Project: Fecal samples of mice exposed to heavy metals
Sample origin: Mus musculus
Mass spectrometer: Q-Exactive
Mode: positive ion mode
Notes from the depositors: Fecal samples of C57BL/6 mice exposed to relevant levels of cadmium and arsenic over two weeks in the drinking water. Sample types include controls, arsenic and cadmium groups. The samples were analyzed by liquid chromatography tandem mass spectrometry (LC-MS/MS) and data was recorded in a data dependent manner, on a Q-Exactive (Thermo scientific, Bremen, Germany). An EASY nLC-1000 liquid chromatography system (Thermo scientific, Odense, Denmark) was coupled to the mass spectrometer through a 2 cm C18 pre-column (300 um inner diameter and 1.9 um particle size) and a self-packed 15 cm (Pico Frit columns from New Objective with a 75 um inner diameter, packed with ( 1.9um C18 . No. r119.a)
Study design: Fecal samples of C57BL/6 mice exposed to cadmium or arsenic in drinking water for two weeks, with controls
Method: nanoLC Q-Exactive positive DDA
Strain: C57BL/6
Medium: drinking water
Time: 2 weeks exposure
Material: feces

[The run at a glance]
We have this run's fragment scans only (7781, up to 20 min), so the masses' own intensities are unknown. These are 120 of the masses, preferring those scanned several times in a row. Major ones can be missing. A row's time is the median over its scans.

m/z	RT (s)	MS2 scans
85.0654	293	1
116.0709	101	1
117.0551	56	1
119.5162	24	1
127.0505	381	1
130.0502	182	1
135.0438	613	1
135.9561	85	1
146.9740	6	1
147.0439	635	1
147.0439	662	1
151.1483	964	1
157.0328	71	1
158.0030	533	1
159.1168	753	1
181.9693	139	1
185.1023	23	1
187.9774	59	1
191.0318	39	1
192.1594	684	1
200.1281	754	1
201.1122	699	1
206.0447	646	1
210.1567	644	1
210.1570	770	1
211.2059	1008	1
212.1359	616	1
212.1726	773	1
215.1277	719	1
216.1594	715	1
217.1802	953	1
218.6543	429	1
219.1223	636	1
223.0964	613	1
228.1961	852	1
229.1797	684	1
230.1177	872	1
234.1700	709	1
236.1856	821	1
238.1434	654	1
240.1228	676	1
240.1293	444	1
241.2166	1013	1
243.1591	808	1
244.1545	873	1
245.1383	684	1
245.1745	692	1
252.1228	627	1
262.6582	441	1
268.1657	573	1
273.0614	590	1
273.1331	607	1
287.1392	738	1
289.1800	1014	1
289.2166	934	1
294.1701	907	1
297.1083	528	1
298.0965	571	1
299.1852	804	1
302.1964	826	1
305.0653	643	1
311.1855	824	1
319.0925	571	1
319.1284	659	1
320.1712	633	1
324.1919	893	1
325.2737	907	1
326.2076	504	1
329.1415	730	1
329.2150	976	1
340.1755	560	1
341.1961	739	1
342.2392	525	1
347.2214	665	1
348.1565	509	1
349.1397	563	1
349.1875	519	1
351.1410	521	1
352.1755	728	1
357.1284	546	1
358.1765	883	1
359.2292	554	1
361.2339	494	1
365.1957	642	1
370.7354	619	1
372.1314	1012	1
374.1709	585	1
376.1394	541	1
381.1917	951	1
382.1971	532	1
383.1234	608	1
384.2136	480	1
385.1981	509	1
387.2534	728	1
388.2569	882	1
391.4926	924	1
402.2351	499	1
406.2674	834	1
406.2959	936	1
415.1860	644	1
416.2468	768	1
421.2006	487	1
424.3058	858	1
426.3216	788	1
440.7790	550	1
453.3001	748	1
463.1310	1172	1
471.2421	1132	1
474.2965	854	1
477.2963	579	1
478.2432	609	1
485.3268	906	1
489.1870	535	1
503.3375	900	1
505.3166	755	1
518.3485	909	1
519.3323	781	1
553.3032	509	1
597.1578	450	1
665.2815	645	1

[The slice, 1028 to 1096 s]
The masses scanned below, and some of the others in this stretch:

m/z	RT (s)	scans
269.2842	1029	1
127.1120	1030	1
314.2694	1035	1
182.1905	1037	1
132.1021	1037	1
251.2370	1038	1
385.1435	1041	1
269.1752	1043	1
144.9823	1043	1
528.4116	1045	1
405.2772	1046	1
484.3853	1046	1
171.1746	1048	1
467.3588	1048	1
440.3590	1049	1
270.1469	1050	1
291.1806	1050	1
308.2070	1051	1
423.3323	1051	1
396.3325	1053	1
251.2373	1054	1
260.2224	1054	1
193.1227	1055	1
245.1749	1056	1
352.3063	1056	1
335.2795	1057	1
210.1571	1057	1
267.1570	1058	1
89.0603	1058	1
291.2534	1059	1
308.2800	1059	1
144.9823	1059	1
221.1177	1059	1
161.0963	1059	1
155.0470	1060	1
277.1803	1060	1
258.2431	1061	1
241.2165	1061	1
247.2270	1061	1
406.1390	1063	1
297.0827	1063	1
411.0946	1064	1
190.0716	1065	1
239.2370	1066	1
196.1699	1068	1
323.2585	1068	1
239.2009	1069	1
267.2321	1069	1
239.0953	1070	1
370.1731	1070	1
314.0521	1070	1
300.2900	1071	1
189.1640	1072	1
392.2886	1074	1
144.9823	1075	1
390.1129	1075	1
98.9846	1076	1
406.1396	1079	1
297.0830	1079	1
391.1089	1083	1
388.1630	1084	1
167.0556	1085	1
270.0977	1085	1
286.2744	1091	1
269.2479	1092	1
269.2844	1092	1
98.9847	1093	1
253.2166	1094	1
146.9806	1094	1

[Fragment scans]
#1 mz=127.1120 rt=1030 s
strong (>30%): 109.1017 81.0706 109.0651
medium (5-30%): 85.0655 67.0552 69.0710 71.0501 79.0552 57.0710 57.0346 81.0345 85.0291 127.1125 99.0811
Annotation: C8H15O+; most likely C8H14O as [M+H]+. No structure assigned.
Peak formulas, by exact mass:
  m/z 127.1125 C8H15O+ precursor
  m/z 109.1017 C8H13+ (H2O lost)
  m/z 99.0811 C6H11O+ (C2H4 lost)
  m/z 85.0655 C5H9O+ (C3H6 lost)
  m/z 81.0706 C6H9+ (C2H6O lost)
  m/z 79.0552 C6H7+
  m/z 71.0501 C4H7O+ (C4H8 lost)
  m/z 69.0710 C5H9+ (C3H6O lost)
  m/z 67.0552 C5H7+ (C3H8O lost)
  m/z 57.0710 C4H9+ (C4H6O lost)
  m/z 57.0346 C3H5O+ (C5H10 lost)

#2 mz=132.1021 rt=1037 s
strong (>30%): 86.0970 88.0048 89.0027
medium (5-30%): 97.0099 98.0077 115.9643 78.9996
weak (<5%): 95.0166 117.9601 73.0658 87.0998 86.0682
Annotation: C6H14NO2+; most likely C6H13NO2 as [M+H]+. No structure assigned. Some main peaks are unassigned, so the spectrum may be mixed.

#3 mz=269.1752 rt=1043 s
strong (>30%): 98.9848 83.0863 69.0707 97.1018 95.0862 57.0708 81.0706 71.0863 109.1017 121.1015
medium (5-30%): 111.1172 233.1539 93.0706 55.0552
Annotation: The ion is C15H25O4+.
Peak formulas, by exact mass:
  m/z 233.1539 C15H21O2+ (2 H2O lost)
  m/z 121.1015 C9H13+ (C6H12O4 lost)
  m/z 111.1172 C8H15+ (C7H10O4 lost)
  m/z 109.1017 C8H13+ (C7H12O4 lost)
  m/z 97.1018 C7H13+ (C8H12O4 lost)
  m/z 95.0862 C7H11+ (C8H14O4 lost)
  m/z 93.0706 C7H9+ (C8H16O4 lost)
  m/z 83.0863 C6H11+ (C9H14O4 lost)
  m/z 81.0706 C6H9+ (C9H16O4 lost)
  m/z 71.0863 C5H11+ (C10H14O4 lost)
  m/z 69.0707 C5H9+
  m/z 57.0708 C4H9+
  m/z 55.0552 C4H7+

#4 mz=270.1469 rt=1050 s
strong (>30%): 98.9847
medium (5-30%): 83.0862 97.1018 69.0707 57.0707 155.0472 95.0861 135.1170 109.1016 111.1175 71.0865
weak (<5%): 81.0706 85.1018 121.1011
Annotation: By mass alone: 135.1170 C10H15+, 111.1175 C8H15+, 109.1016 C8H13+, 97.1018 C7H13+, 95.0861 C7H11+, 83.0862 C6H11+, 71.0865 C5H11+, 69.0707 C5H9+, 57.0707 C4H9+.

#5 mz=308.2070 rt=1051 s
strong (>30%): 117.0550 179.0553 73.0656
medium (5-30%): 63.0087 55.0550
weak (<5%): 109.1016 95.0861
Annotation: C14H30NO6+; most likely C14H26O6 as [M+NH4]+. No structure assigned.
Candidates for C14H26O6 [M+NH4]+, with the chance of each:
  CC(OC(=O)OC(C)(C)C)C(C)OC(=O)OC(C)(C)C 0.11
  CC(C)(C)OC(=O)OCCCCOC(=O)OC(C)(C)C (in silico) 0.08
  butan-2-yl 3-butan-2-yloxycarbonyloxybutan-2-yl carbonate, CCC(C)OC(=O)OC(C)C(C)OC(=O)OC(C)CC 0.04
  other 0.77
Peak formulas, by exact mass:
  m/z 179.0553 C6H11O6+ (C8H19N lost)
  m/z 117.0550 C5H9O3+ (C9H21NO3 lost)
  m/z 73.0656 C4H9O+
  m/z 63.0087 CH3O3+
  m/z 55.0550 C4H7+

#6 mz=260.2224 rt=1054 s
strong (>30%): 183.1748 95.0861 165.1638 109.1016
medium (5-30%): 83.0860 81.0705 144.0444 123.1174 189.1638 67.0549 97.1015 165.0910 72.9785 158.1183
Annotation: C14H30NO3+; most likely C14H26O3 as [M+NH4]+. No structure assigned.
Peak formulas, by exact mass:
  m/z 189.1638 C14H21+
  m/z 183.1748 C12H23O+ (C2H7NO2 lost)
  m/z 165.1638 C12H21+
  m/z 158.1183 C8H16NO2+ (C6H14O lost)
  m/z 123.1174 C9H15+
  m/z 109.1016 C8H13+
  m/z 97.1015 C7H13+ (C7H17NO3 lost)
  m/z 95.0861 C7H11+
  m/z 83.0860 C6H11+ (C8H19NO3 lost)
  m/z 81.0705 C6H9+
  m/z 67.0549 C5H7+

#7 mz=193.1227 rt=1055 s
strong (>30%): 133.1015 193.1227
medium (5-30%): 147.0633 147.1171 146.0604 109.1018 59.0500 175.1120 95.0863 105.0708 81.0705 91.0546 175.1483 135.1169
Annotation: C12H17O2+; most likely C12H16O2 as [M+H]+. No structure assigned.
Peak formulas, by exact mass:
  m/z 193.1227 C12H17O2+ precursor
  m/z 175.1120 C12H15O+ (H2O lost)
  m/z 147.1171 C11H15+ (CH2O2 lost)
  m/z 135.1169 C10H15+ (C2H2O2 lost)
  m/z 133.1015 C10H13+ (C2H4O2 lost)
  m/z 109.1018 C8H13+ (C4H4O2 lost)
  m/z 105.0708 C8H9+ (C4H8O2 lost)
  m/z 95.0863 C7H11+ (C5H6O2 lost)
  m/z 91.0546 C7H7+ (C5H10O2 lost)
  m/z 81.0705 C6H9+ (C6H8O2 lost)
  m/z 59.0500 C3H7O+ (C9H10O lost)

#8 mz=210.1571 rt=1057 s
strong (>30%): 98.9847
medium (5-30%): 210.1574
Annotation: Best ion formula, uncertain: C13H21O2+. The selected precursor is its M+1 isotope peak.

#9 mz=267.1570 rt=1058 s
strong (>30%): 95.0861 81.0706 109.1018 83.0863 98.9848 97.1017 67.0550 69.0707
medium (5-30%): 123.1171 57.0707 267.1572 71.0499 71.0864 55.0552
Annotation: The ion is C13H24NaO4+. Another ion of the same compound would help confirm this.
Peak formulas, by exact mass:
  m/z 267.1572 C13H24NaO4+ precursor
  m/z 123.1171 C9H15+ (C4H9NaO4 lost)
  m/z 109.1018 C8H13+ (C5H11NaO4 lost)
  m/z 97.1017 C7H13+ (C6H11NaO4 lost)
  m/z 95.0861 C7H11+ (C6H13NaO4 lost)
  m/z 83.0863 C6H11+ (C7H13NaO4 lost)
  m/z 81.0706 C6H9+ (C7H15NaO4 lost)
  m/z 71.0864 C5H11+ (C8H13NaO4 lost)
  m/z 71.0499 C4H7O+ (C9H17NaO3 lost)
  m/z 69.0707 C5H9+ (C8H15NaO4 lost)
  m/z 67.0550 C5H7+
  m/z 57.0707 C4H9+
  m/z 55.0552 C4H7+

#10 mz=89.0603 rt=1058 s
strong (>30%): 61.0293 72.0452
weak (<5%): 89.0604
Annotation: C4H9O2+; most likely C4H8O2 as [M+H]+. No structure assigned. This scan alone may not settle the call.
Candidates for C4H8O2 [M+H]+, with the chance of each:
  Ethyl acetate, CCOC(C)=O 0.30
  4-Hydroxy-2-butanone, CC(=O)CCO 0.04
  Acetoin, CC(=O)C(C)O 0.03
  other 0.63
Peak formulas, by exact mass:
  m/z 89.0604 C4H9O2+ precursor
  m/z 61.0293 C2H5O2+ (C2H4 lost)

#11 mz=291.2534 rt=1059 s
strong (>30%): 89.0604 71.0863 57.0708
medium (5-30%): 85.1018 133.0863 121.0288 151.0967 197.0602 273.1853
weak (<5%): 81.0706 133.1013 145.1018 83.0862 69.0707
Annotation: C16H35O4+; most likely C16H34O4 as [M+H]+. No structure assigned.
Candidates for C16H34O4 [M+H]+, with the chance of each:
  2-[2-(2-decoxyethoxy)ethoxy]ethanol, CCCCCCCCCCOCCOCCOCCO 0.52
  2-[2-(2-decan-2-yloxyethoxy)ethoxy]ethanol, CCCCCCCCC(C)OCCOCCOCCO 0.04
  other 0.44
Peak formulas, by exact mass:
  m/z 151.0967 C6H15O4+ (C10H20 lost)
  m/z 85.1018 C6H13+
  m/z 71.0863 C5H11+
  m/z 57.0708 C4H9+

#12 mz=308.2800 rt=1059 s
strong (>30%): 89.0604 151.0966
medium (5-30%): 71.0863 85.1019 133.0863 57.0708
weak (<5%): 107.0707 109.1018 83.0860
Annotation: Elutes with scan 11, and the two masses fit one molecule, C16H34O4, as [M+H]+ there and [M+NH4]+ here. So this ion is probably C16H38NO4+.
Candidates for C16H34O4 [M+NH4]+, with the chance of each:
  2-[2-(2-decoxyethoxy)ethoxy]ethanol, CCCCCCCCCCOCCOCCOCCO 0.49
  2-[2-[2-(8-methylnonoxy)ethoxy]ethoxy]ethanol, CC(C)CCCCCCCOCCOCCOCCO 0.14
  2-[2-[2-(3-methylnonoxy)ethoxy]ethoxy]ethanol, CCCCCCC(C)CCOCCOCCOCCO 0.06
  2-[2-[2-(7-methylnonoxy)ethoxy]ethoxy]ethanol, CCC(C)CCCCCCOCCOCCOCCO 0.04
  other 0.27
Peak formulas, by exact mass:
  m/z 151.0966 C6H15O4+ (C10H23N lost)
  m/z 85.1019 C6H13+
  m/z 71.0863 C5H11+
  m/z 57.0708 C4H9+

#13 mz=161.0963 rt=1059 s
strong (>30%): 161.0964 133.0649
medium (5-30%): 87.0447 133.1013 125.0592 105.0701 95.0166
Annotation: The ion is C11H13O+. This scan alone may not settle the call.
Candidates for C11H14O2 [M+H-H2O]+, with the chance of each:
  Ethyl 3-phenylpropionate, CCOC(=O)CCc1ccccc1 0.32
  other 0.68
Peak formulas, by exact mass:
  m/z 161.0964 C11H13O+ precursor
  m/z 133.1013 C10H13+ (CO lost)
  m/z 133.0649 C9H9O+ (C2H4 lost)
  m/z 105.0701 C8H9+ (C3H4O lost)

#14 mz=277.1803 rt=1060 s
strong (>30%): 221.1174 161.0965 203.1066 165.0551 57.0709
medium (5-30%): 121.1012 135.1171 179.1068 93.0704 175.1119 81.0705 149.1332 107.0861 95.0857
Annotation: The ion is C17H25O3+.
Candidates for C17H24O3 [M+H]+, with the chance of each:
  CC(C)(C)C1=CC(=CC(=O)CO)C=C(C(C)(C)C)C1=O 0.10
  other 0.90
Peak formulas, by exact mass:
  m/z 221.1174 C13H17O3+ (C4H8 lost)
  m/z 203.1066 C13H15O2+ (C4H10O lost)
  m/z 179.1068 C11H15O2+ (C6H10O lost)
  m/z 175.1119 C12H15O+ (C5H10O2 lost)
  m/z 165.0551 C9H9O3+ (C8H16 lost)
  m/z 161.0965 C11H13O+ (C6H12O2 lost)
  m/z 149.1332 C11H17+ (C6H8O3 lost)
  m/z 135.1171 C10H15+ (C7H10O3 lost)
  m/z 121.1012 C9H13+ (C8H12O3 lost)
  m/z 107.0861 C8H11+ (C9H14O3 lost)
  m/z 95.0857 C7H11+ (C10H14O3 lost)
  m/z 93.0704 C7H9+ (C10H16O3 lost)
  m/z 81.0705 C6H9+ (C11H16O3 lost)
  m/z 57.0709 C4H9+

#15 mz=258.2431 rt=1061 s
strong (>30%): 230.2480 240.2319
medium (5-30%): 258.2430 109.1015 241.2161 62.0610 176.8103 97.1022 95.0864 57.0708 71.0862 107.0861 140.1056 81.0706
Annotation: The ion is C15H32NO2+.
Peak formulas, by exact mass:
  m/z 258.2430 C15H32NO2+ precursor
  m/z 241.2161 C15H29O2+ (NH3 lost)
  m/z 240.2319 C15H30NO+ (H2O lost)
  m/z 230.2480 C14H32NO+ (CO lost)
  m/z 109.1015 C8H13+
  m/z 107.0861 C8H11+
  m/z 97.1022 C7H13+ (C8H19NO2 lost)
  m/z 95.0864 C7H11+
  m/z 81.0706 C6H9+
  m/z 71.0862 C5H11+ (C10H21NO2 lost)
  m/z 62.0610 C2H8NO+ (C13H24O lost)
  m/z 57.0708 C4H9+

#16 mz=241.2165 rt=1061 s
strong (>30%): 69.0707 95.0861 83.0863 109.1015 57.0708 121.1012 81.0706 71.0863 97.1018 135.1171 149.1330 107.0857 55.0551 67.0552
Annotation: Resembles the [M+H]+ spectrum of FA 14:1 (m/z 227.2006); the precursor differs by +CH2. (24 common, 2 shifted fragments) So [M+H]+ of C15H28O2. Likely change: one more CH2 (methylated form or homolog). The scaffold is a hypothesis.
Peak formulas, by exact mass:
  m/z 121.1012 C9H13+
  m/z 109.1015 C8H13+ (C7H16O2 lost)
  m/z 107.0857 C8H11+
  m/z 97.1018 C7H13+ (C8H16O2 lost)
  m/z 95.0861 C7H11+ (C8H18O2 lost)
  m/z 83.0863 C6H11+ (C9H18O2 lost)
  m/z 81.0706 C6H9+ (C9H20O2 lost)
  m/z 71.0863 C5H11+ (C10H18O2 lost)
  m/z 69.0707 C5H9+ (C10H20O2 lost)
  m/z 67.0552 C5H7+ (C10H22O2 lost)
  m/z 57.0708 C4H9+ (C11H20O2 lost)
  m/z 55.0551 C4H7+ (C11H22O2 lost)

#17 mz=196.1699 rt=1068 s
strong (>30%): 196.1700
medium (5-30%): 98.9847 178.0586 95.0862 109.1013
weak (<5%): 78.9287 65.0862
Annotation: Best ion formula, uncertain: C12H22NO+.

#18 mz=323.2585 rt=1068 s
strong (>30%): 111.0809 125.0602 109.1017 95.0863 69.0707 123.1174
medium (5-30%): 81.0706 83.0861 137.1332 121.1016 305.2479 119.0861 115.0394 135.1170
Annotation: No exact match. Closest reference: FA 18:1 ([M+H-H2O]+ 265.2526), shifted by +58.0055 (+C2H2O2). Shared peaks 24, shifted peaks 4. That gives C20H35O3+. The link is tentative.
Peak formulas, by exact mass:
  m/z 305.2479 C20H33O2+ (H2O lost)
  m/z 137.1332 C10H17+ (C10H18O3 lost)
  m/z 135.1170 C10H15+ (C10H20O3 lost)
  m/z 125.0602 C7H9O2+ (C13H26O lost)
  m/z 123.1174 C9H15+
  m/z 121.1016 C9H13+
  m/z 115.0394 C5H7O3+
  m/z 111.0809 C7H11O+
  m/z 109.1017 C8H13+
  m/z 95.0863 C7H11+
  m/z 83.0861 C6H11+
  m/z 81.0706 C6H9+
  m/z 69.0707 C5H9+

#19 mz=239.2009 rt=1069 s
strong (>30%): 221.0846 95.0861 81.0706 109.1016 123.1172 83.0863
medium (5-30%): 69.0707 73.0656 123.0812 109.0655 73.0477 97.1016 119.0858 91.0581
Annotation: C15H27O2+; most likely C15H26O2 as [M+H]+. No structure assigned.
Peak formulas, by exact mass:
  m/z 123.1172 C9H15+ (C6H12O2 lost)
  m/z 123.0812 C8H11O+ (C7H16O lost)
  m/z 119.0858 C9H11+
  m/z 109.1016 C8H13+ (C7H14O2 lost)
  m/z 109.0655 C7H9O+ (C8H18O lost)
  m/z 97.1016 C7H13+ (C8H14O2 lost)
  m/z 95.0861 C7H11+ (C8H16O2 lost)
  m/z 83.0863 C6H11+ (C9H16O2 lost)
  m/z 81.0706 C6H9+ (C9H18O2 lost)
  m/z 73.0656 C4H9O+ (C11H18O lost)
  m/z 69.0707 C5H9+ (C10H18O2 lost)

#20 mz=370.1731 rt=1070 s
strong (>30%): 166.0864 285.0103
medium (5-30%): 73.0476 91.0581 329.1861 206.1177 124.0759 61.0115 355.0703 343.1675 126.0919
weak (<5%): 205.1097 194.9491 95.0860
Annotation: Likely siloxane background ion.

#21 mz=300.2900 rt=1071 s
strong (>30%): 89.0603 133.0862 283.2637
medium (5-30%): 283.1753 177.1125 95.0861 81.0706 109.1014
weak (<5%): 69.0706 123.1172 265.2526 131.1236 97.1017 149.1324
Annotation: The ion is C18H38NO2+.
Peak formulas, by exact mass:
  m/z 283.2637 C18H35O2+ (NH3 lost)
  m/z 109.1014 C8H13+
  m/z 95.0861 C7H11+
  m/z 81.0706 C6H9+
  m/z 69.0706 C5H9+

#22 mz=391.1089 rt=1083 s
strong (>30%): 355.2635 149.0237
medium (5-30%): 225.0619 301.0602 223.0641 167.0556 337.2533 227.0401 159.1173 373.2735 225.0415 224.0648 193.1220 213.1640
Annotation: By mass alone: 159.1173 C12H15+.

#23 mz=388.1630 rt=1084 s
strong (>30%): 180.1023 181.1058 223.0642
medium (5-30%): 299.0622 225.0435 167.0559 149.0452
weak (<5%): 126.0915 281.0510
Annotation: Likely siloxane background ion.

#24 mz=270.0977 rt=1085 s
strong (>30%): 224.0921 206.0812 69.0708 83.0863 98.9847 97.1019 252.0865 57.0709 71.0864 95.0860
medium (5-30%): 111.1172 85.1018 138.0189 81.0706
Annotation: C12H16NO6+; most likely C12H15NO6 as [M+H]+. No structure assigned.
Peak formulas, by exact mass:
  m/z 252.0865 C12H14NO5+ (H2O lost)
  m/z 224.0921 C11H14NO4+ (CH2O2 lost)
  m/z 206.0812 C11H12NO3+ (CH2O2 + H2O lost)
  m/z 138.0189 C6H4NO3+ (C6H12O3 lost)
  m/z 97.1019 C7H13+ (C5H3NO6 lost)
  m/z 95.0860 C7H11+ (C5H5NO6 lost)
  m/z 85.1018 C6H13+ (C6H3NO6 lost)
  m/z 83.0863 C6H11+ (C6H5NO6 lost)
  m/z 81.0706 C6H9+ (C6H7NO6 lost)
  m/z 71.0864 C5H11+ (C7H5NO6 lost)
  m/z 69.0708 C5H9+
  m/z 57.0709 C4H9+

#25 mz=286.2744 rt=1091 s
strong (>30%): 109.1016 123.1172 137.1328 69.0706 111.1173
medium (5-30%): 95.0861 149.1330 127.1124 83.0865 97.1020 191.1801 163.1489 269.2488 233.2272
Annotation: C17H36NO2+; most likely C17H32O2 as [M+NH4]+. No structure assigned.
Peak formulas, by exact mass:
  m/z 269.2488 C17H33O2+ (NH3 lost)
  m/z 233.2272 C17H29+ (2 H2O + NH3 lost)
  m/z 191.1801 C14H23+
  m/z 149.1330 C11H17+
  m/z 137.1328 C10H17+
  m/z 127.1124 C8H15O+ (C9H21NO lost)
  m/z 123.1172 C9H15+
  m/z 111.1173 C8H15+ (C9H21NO2 lost)
  m/z 109.1016 C8H13+
  m/z 97.1020 C7H13+ (C10H23NO2 lost)
  m/z 95.0861 C7H11+
  m/z 83.0865 C6H11+
  m/z 69.0706 C5H9+

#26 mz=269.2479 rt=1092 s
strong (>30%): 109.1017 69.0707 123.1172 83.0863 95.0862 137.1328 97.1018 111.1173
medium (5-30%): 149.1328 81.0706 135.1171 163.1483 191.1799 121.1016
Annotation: Elutes with scan 25, and the two masses fit one molecule, C17H32O2, as [M+NH4]+ there and [M+H]+ here. So this ion is probably C17H33O2+.
Peak formulas, by exact mass:
  m/z 191.1799 C14H23+
  m/z 137.1328 C10H17+ (C7H16O2 lost)
  m/z 135.1171 C10H15+
  m/z 123.1172 C9H15+ (C8H18O2 lost)
  m/z 121.1016 C9H13+
  m/z 111.1173 C8H15+ (C9H18O2 lost)
  m/z 109.1017 C8H13+ (C9H20O2 lost)
  m/z 97.1018 C7H13+ (C10H20O2 lost)
  m/z 95.0862 C7H11+ (C10H22O2 lost)
  m/z 83.0863 C6H11+ (C11H22O2 lost)
  m/z 81.0706 C6H9+ (C11H24O2 lost)
  m/z 69.0707 C5H9+

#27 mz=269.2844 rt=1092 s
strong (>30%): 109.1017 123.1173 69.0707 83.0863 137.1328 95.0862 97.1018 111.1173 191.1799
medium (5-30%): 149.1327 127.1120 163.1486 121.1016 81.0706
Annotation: C18H37O+; most likely C18H36O as [M+H]+. No structure assigned.
Peak formulas, by exact mass:
  m/z 137.1328 C10H17+
  m/z 127.1120 C8H15O+ (C10H22 lost)
  m/z 123.1173 C9H15+
  m/z 111.1173 C8H15+ (C10H22O lost)
  m/z 109.1017 C8H13+
  m/z 97.1018 C7H13+ (C11H24O lost)
  m/z 95.0862 C7H11+
  m/z 83.0863 C6H11+ (C12H26O lost)
  m/z 81.0706 C6H9+
  m/z 69.0707 C5H9+

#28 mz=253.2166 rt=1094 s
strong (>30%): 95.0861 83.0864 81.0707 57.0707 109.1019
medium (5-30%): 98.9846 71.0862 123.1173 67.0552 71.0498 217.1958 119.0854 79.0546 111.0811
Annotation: The ion is C16H29O2+. This scan alone may not settle the call.
Peak formulas, by exact mass:
  m/z 217.1958 C16H25+ (2 H2O lost)
  m/z 123.1173 C9H15+ (C7H14O2 lost)
  m/z 119.0854 C9H11+
  m/z 111.0811 C7H11O+ (C9H18O lost)
  m/z 109.1019 C8H13+ (C8H16O2 lost)
  m/z 95.0861 C7H11+ (C9H18O2 lost)
  m/z 83.0864 C6H11+ (C10H18O2 lost)
  m/z 81.0707 C6H9+ (C10H20O2 lost)
  m/z 79.0546 C6H7+ (C10H22O2 lost)
  m/z 71.0862 C5H11+ (C11H18O2 lost)
  m/z 71.0498 C4H7O+ (C12H22O lost)
  m/z 67.0552 C5H7+ (C11H22O2 lost)
  m/z 57.0707 C4H9+ (C12H20O2 lost)

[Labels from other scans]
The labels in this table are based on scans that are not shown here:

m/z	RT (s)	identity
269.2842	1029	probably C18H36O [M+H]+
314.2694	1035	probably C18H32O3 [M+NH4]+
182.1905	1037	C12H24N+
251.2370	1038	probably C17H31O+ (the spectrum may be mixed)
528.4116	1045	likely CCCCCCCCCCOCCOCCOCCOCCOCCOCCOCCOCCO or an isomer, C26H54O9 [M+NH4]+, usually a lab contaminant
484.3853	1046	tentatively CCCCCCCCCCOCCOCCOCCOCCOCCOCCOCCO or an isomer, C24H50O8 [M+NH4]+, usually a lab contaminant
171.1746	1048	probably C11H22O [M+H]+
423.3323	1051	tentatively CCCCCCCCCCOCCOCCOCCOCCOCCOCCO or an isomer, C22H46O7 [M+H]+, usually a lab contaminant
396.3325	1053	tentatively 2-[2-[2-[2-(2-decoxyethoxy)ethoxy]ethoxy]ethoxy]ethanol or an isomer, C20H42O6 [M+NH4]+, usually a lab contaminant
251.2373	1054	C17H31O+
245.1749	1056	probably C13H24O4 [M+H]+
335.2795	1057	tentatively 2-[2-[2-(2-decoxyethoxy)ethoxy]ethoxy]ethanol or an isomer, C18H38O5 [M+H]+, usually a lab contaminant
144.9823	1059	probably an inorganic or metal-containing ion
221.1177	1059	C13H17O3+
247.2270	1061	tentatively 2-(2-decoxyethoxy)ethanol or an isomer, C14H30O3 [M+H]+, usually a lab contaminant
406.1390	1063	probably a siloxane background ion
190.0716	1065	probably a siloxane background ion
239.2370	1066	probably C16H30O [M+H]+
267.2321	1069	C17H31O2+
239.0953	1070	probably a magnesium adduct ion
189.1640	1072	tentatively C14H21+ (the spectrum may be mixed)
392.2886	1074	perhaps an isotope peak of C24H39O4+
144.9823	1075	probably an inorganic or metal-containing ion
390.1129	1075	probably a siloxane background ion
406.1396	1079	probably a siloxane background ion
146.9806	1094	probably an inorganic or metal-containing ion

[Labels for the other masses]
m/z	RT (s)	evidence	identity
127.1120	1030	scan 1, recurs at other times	probably C8H14O [M+H]+ (perhaps background, or a peak's tail)
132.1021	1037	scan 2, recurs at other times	probably C6H13NO2 [M+H]+ (the spectrum may be mixed) (perhaps background, or a peak's tail)
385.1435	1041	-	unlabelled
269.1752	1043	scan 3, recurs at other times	C15H25O4+ (perhaps background, or a peak's tail)
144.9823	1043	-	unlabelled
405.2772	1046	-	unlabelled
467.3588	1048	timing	probably [M+H]+ of the molecule that gives 484.3853 (tentatively CCCCCCCCCCOCCOCCOCCOCCOCCOCCOCCO or an isomer), usually a lab contaminant
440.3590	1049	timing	probably [M+NH4]+ of the molecule that gives 423.3323 (tentatively CCCCCCCCCCOCCOCCOCCOCCOCCOCCO or an isomer), usually a lab contaminant
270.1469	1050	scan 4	unlabelled
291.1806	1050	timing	probably [M+H]+ of the molecule that gives 308.2070 (C14H26O6)
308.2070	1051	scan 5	probably C14H26O6 [M+NH4]+
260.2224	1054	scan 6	probably C14H26O3 [M+NH4]+
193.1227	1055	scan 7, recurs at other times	probably C12H16O2 [M+H]+ (perhaps background, or a peak's tail)
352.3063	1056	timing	probably [M+NH4]+ of the molecule that gives 335.2795 (C18H38O5), usually a lab contaminant
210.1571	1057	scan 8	perhaps an isotope peak of C13H21O2+
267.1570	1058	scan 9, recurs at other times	probably C13H24NaO4+ (perhaps background, or a peak's tail)
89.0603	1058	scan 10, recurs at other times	probably C4H8O2 [M+H]+ (perhaps background, or a peak's tail)
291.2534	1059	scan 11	probably C16H34O4 [M+H]+
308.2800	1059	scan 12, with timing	probably [M+NH4]+ of the molecule that gives 291.2534 (C16H34O4)
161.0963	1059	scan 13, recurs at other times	probably C11H13O+ (perhaps background, or a peak's tail)
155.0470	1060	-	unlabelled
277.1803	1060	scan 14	C17H25O3+
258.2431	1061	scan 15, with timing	probably [M+NH4]+ of the molecule that gives 241.2165 (C15H28O2)
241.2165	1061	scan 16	probably C15H28O2 [M+H]+
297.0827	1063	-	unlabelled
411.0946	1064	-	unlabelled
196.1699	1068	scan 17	tentatively C12H22NO+
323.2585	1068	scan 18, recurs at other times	C20H35O3+ (perhaps background, or a peak's tail)
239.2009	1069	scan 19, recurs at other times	probably C15H26O2 [M+H]+ (perhaps background, or a peak's tail)
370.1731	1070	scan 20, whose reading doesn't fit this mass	unlabelled
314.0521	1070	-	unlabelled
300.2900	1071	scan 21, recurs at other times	C18H38NO2+ (perhaps background, or a peak's tail)
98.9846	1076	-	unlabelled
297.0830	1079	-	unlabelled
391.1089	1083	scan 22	unlabelled
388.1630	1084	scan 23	probably a siloxane background ion
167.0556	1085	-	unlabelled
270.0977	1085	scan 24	probably C12H15NO6 [M+H]+
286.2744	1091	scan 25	probably C17H32O2 [M+NH4]+
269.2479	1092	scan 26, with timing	probably [M+H]+ of the molecule that gives 286.2744 (C17H32O2)
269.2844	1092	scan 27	probably C18H36O [M+H]+
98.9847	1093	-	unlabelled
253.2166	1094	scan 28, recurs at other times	probably C16H29O2+ (perhaps background, or a peak's tail)

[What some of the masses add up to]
- At 1046 s, 2 masses probably come from one molecule, tentatively CCCCCCCCCCOCCOCCOCCOCCOCCOCCOCCO or an isomer (C24H50O8), usually a lab contaminant: 484.3853 [M+NH4]+ and 467.3588 [M+H]+.
- At 1051 s, 2 masses probably come from one molecule, C14H26O6: 308.2070 [M+NH4]+ and 291.1806 [M+H]+.
- At 1051 s, 2 masses probably come from one molecule, tentatively CCCCCCCCCCOCCOCCOCCOCCOCCOCCO or an isomer (C22H46O7), usually a lab contaminant: 423.3323 [M+H]+ and 440.3590 [M+NH4]+.
- At 1057 s, 2 masses probably come from one molecule, tentatively 2-[2-[2-(2-decoxyethoxy)ethoxy]ethoxy]ethanol or an isomer (C18H38O5), usually a lab contaminant: 335.2795 [M+H]+ and 352.3063 [M+NH4]+.
- At 1059 s, 2 masses probably come from one molecule, C16H34O4: 291.2534 [M+H]+ and 308.2800 [M+NH4]+.
- At 1061 s, 2 masses probably come from one molecule, C15H28O2: 241.2165 [M+H]+ and 258.2431 [M+NH4]+.
- At 1091 s, 2 masses probably come from one molecule, C17H32O2: 286.2744 [M+NH4]+ and 269.2479 [M+H]+.